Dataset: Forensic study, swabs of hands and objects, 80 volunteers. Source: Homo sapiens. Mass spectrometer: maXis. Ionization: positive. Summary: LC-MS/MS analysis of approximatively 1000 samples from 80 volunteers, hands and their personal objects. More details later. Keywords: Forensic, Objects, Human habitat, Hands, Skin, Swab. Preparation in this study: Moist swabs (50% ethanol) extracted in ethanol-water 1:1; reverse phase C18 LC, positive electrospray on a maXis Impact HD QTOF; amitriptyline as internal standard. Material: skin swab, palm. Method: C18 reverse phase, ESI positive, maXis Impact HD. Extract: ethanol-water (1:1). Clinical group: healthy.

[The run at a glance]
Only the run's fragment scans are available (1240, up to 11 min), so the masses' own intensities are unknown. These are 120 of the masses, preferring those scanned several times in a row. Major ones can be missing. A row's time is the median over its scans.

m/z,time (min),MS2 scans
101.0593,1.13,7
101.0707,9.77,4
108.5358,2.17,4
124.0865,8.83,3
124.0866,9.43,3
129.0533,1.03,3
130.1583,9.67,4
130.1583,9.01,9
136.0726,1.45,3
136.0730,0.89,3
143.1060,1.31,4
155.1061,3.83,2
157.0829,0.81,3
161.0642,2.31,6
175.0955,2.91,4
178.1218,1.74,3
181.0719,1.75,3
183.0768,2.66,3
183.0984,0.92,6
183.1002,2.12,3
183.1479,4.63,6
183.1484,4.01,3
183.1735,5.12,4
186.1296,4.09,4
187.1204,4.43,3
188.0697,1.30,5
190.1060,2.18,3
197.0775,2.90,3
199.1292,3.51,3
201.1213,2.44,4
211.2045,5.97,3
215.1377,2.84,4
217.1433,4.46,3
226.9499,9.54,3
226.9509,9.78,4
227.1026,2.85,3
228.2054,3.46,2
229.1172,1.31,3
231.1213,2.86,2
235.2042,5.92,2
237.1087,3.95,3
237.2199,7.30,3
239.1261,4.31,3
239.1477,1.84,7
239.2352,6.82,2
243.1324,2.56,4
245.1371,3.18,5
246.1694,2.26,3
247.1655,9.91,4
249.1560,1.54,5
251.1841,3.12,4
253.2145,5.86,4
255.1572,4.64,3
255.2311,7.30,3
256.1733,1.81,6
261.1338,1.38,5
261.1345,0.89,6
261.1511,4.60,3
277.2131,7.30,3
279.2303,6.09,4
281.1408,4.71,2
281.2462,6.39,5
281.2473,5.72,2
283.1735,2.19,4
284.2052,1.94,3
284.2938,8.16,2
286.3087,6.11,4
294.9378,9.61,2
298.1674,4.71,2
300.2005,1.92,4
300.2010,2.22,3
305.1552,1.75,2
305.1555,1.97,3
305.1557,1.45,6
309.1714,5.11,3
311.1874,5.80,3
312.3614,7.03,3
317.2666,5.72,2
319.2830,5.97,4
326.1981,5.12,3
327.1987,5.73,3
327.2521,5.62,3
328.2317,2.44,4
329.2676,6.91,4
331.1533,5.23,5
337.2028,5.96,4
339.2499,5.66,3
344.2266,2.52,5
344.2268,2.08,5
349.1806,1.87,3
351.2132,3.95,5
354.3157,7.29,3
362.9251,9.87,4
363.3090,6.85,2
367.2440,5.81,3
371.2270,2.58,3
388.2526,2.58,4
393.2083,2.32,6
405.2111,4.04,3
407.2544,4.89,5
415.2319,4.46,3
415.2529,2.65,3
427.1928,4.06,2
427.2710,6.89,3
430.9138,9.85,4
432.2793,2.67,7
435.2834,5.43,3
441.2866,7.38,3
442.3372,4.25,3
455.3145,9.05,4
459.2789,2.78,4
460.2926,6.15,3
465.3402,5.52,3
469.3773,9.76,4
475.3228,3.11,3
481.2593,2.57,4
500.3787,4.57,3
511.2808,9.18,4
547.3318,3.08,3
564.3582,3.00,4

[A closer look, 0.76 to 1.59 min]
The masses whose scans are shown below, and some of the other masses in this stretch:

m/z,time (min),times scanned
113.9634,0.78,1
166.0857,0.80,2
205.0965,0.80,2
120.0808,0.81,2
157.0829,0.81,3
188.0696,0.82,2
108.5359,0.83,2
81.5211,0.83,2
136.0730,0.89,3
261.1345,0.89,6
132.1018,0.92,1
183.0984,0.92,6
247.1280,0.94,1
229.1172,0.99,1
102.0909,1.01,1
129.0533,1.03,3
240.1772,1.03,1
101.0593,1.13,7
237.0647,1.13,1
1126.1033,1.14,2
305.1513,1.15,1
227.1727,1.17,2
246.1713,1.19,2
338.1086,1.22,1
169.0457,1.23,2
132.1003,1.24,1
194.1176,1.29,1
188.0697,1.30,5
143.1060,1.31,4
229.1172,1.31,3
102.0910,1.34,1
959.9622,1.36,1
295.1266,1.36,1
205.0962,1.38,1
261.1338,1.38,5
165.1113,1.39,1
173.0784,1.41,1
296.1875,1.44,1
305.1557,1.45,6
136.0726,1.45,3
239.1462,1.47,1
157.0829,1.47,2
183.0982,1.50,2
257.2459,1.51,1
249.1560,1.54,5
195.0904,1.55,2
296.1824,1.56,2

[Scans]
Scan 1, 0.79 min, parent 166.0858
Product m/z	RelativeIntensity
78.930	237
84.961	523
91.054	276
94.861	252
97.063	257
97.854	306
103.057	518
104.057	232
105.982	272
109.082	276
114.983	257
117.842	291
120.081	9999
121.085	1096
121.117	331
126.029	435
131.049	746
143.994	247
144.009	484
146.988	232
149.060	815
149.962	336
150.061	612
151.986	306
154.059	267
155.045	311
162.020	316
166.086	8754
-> C9H12NO2+; most likely C9H11NO2 as [M+H]+. No structure assigned.
Peaks:
  120.081 C8H10N+ (loss of CH2O2)
  131.049 C9H7O+ (loss of H2O + NH3)
  149.060 C9H9O2+ (loss of NH3)
  166.086 C9H12NO2+ (precursor)

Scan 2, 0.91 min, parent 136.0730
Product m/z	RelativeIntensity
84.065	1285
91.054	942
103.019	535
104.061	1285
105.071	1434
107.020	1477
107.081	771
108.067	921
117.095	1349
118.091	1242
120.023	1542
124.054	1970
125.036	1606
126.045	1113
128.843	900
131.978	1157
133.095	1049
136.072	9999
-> Ion formula C6H11NNaO+; adduct and structure open. Another ion of the same compound would help confirm this. Much of the strong signal is not assigned to this ion.

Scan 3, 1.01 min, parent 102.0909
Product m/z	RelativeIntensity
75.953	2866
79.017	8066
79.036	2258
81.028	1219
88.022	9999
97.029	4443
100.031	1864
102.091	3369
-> Tentative composition C5H12NO+. A better scan would help confirm this. Much of the strong signal is not assigned to this ion.

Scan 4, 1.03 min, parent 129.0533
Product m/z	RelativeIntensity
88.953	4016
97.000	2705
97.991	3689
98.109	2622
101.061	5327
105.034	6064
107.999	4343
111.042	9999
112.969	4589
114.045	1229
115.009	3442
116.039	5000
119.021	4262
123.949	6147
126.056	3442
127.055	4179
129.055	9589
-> Tentative composition C6H9O3+. A better scan would help confirm this. Much of the strong signal is not assigned to this ion.

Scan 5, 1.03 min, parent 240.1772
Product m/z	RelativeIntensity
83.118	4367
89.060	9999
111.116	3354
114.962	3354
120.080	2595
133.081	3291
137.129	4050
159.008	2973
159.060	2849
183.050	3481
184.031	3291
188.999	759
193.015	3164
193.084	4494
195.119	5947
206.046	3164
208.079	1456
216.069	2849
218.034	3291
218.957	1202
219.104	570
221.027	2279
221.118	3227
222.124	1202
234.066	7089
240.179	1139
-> Losses from the precursor: C2H7N to 195.119. Small ions: 111.116 C8H15+. No formula scored well. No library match.

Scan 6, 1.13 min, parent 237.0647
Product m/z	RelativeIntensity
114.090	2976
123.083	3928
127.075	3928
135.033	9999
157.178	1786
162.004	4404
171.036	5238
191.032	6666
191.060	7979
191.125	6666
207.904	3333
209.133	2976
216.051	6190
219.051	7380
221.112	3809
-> Losses from the precursor: CH2O2 to 191.060. Small ions: 127.075 C7H11O2+. No formula scored well. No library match.

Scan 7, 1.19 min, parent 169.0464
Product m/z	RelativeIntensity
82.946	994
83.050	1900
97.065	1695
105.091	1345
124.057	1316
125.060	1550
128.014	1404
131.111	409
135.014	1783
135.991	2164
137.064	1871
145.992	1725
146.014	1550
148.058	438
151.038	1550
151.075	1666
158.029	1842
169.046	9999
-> Tentative composition C6H10NaO4+. Another ion of the same compound would help confirm this.

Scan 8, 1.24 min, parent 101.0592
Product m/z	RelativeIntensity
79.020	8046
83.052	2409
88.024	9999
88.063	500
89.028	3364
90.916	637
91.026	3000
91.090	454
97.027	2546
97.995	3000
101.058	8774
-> Tentative composition C5H9O2+. A better scan would help confirm this. Much of the strong signal is not assigned to this ion.

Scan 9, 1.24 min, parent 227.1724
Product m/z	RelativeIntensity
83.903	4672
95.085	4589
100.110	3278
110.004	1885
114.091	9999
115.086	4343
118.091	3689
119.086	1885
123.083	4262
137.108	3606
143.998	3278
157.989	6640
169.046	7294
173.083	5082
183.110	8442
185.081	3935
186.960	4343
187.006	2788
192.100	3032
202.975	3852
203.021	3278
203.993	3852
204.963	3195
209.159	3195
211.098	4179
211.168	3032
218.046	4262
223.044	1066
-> The ion at 114.091 would be the monomer if this is a proton-bound dimer. No formula scored well. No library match.

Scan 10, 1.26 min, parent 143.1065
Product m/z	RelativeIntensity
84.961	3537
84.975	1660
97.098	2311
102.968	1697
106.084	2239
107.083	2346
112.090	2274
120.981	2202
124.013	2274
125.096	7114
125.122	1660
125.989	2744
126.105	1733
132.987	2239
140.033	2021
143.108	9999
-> Ion formula C8H15O2+; adduct and structure open.

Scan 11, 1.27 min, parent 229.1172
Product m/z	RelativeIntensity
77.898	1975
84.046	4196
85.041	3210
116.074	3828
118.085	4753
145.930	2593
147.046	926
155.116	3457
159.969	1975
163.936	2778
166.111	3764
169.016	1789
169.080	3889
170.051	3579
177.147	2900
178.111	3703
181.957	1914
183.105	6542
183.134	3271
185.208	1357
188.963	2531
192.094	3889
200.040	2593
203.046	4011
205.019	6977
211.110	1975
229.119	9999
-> Tentative composition C10H17N2O4+. A better scan would help confirm this. Much of the strong signal is not assigned to this ion.

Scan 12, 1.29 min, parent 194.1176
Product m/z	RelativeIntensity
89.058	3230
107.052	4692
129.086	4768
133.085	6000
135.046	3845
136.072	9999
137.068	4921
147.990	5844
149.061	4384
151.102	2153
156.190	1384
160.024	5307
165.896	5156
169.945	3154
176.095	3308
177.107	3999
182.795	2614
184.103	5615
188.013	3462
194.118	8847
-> Tentative composition C11H16NO2+. This spectrum alone may not be enough to confirm it. Much of the strong signal is not assigned to this ion.

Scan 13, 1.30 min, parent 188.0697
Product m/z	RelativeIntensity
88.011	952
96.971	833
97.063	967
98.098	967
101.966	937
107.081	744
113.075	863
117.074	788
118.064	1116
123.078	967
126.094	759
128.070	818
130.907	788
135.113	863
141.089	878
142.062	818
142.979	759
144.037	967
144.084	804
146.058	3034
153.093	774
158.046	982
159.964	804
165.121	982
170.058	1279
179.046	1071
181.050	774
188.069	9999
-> Ion formula C11H10NO2+; adduct and structure open.

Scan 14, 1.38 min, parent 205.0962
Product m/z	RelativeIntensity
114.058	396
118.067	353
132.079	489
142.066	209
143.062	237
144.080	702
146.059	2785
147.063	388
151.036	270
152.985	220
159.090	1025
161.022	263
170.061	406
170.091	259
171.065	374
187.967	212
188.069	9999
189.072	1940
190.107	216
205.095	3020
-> Likely Tryptophan, NC(Cc1c[nH]c2ccccc12)C(=O)O (C11H12N2O2, [M+H]+). A better scan would help confirm this.
Ranked candidates for C11H12N2O2 [M+H]+:
  Tryptophan, NC(Cc1c[nH]c2ccccc12)C(=O)O: 87%
  not listed: 13%
Peaks:
  144.080 C10H10N+ (loss of CH3NO2)
  146.059 C9H8NO+ (loss of C2H5NO)
  159.090 C10H11N2+ tryptophan immonium
  188.069 C11H10NO2+ (loss of NH3)
  205.095 C11H13N2O2+ (precursor)

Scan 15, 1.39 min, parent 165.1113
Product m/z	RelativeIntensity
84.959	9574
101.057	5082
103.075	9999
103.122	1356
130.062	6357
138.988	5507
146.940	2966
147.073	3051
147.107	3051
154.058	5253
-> C7H17O4+; most likely C7H16O4 as [M+H]+. No structure assigned. Much of the strong signal is not assigned to this ion.

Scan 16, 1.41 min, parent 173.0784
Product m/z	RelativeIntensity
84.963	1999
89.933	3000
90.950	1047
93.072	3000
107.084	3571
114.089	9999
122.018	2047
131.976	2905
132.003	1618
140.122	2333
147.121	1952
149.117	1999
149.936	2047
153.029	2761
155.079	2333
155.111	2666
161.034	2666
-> No formula scored well. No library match.

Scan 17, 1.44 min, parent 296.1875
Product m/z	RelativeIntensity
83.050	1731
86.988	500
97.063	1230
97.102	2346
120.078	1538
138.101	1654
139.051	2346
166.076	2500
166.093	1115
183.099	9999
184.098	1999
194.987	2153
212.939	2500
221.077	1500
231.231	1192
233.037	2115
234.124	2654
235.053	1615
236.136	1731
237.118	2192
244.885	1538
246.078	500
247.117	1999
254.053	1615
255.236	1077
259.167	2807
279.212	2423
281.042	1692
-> Small ions: 97.102 C7H13+, 83.050 C5H7O+. No formula scored well. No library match.

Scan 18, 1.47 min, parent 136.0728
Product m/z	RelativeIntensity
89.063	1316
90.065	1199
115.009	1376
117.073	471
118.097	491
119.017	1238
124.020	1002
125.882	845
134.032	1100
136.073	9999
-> Tentative composition C6H11NNaO+. A better scan would help confirm this.

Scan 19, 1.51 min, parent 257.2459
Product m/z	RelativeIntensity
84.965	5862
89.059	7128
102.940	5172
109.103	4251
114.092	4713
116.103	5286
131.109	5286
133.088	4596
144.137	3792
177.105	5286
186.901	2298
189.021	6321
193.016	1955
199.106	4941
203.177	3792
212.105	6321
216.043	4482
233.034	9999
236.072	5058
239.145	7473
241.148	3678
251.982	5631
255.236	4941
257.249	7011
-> Small ions: 89.059 C4H9O2+. No formula scored well. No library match.

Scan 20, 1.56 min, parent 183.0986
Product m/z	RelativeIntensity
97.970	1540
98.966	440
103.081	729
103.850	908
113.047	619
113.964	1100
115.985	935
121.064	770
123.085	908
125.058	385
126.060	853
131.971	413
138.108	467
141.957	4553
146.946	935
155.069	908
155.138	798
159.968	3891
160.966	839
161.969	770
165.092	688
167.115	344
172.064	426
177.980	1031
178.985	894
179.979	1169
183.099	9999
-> Tentative composition C6H11N6O+. This spectrum alone may not be enough to confirm it. Much of the strong signal is not assigned to this ion.

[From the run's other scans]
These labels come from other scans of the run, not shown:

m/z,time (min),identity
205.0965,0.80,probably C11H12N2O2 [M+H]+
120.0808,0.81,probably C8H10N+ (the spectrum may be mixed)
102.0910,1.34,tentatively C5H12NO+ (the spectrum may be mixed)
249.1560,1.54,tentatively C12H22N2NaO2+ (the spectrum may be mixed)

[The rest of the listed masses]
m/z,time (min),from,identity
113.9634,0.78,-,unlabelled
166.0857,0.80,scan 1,probably C9H11NO2 [M+H]+
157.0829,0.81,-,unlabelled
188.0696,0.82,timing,probably [M+H-NH3]+ of the molecule that gives 205.0965 (C11H12N2O2)
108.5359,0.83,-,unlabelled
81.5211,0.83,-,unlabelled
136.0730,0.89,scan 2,probably C6H11NNaO+ (the spectrum may be mixed)
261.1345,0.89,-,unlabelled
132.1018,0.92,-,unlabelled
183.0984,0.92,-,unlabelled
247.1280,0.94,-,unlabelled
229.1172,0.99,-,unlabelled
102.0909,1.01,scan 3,tentatively C5H12NO+ (the spectrum may be mixed)
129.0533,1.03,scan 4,tentatively C6H9O3+ (the spectrum may be mixed)
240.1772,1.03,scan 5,unlabelled
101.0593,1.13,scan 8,tentatively C5H9O2+ (the spectrum may be mixed)
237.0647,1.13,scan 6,unlabelled
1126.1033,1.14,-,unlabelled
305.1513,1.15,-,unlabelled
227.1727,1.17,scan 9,unlabelled
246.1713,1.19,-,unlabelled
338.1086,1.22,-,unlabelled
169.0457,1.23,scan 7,tentatively C6H10NaO4+
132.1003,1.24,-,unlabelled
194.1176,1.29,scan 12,tentatively C11H16NO2+ (the spectrum may be mixed)
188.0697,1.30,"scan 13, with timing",probably [M+H-NH3]+ of the molecule that gives 205.0962 (likely Tryptophan)
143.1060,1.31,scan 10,probably C8H15O2+
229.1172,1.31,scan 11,tentatively C10H17N2O4+ (the spectrum may be mixed)
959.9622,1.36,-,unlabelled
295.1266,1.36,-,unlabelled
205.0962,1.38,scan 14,"likely Tryptophan, C11H12N2O2 [M+H]+"
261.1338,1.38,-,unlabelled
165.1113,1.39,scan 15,probably C7H16O4 [M+H]+ (the spectrum may be mixed)
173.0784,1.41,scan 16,unlabelled
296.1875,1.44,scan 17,unlabelled
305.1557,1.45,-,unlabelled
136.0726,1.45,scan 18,tentatively C6H11NNaO+
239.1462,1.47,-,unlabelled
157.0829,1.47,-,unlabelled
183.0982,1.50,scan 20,tentatively C6H11N6O+ (the spectrum may be mixed)
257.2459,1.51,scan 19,unlabelled
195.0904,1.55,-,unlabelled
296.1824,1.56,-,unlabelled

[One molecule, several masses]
- At 0.80 min, 2 masses probably come from one molecule, C11H12N2O2: 205.0965 [M+H]+ and 188.0696 [M+H-NH3]+.
- At 1.38 min, 2 masses probably come from one molecule, likely Tryptophan (C11H12N2O2): 205.0962 [M+H]+ and 188.0697 [M+H-NH3]+.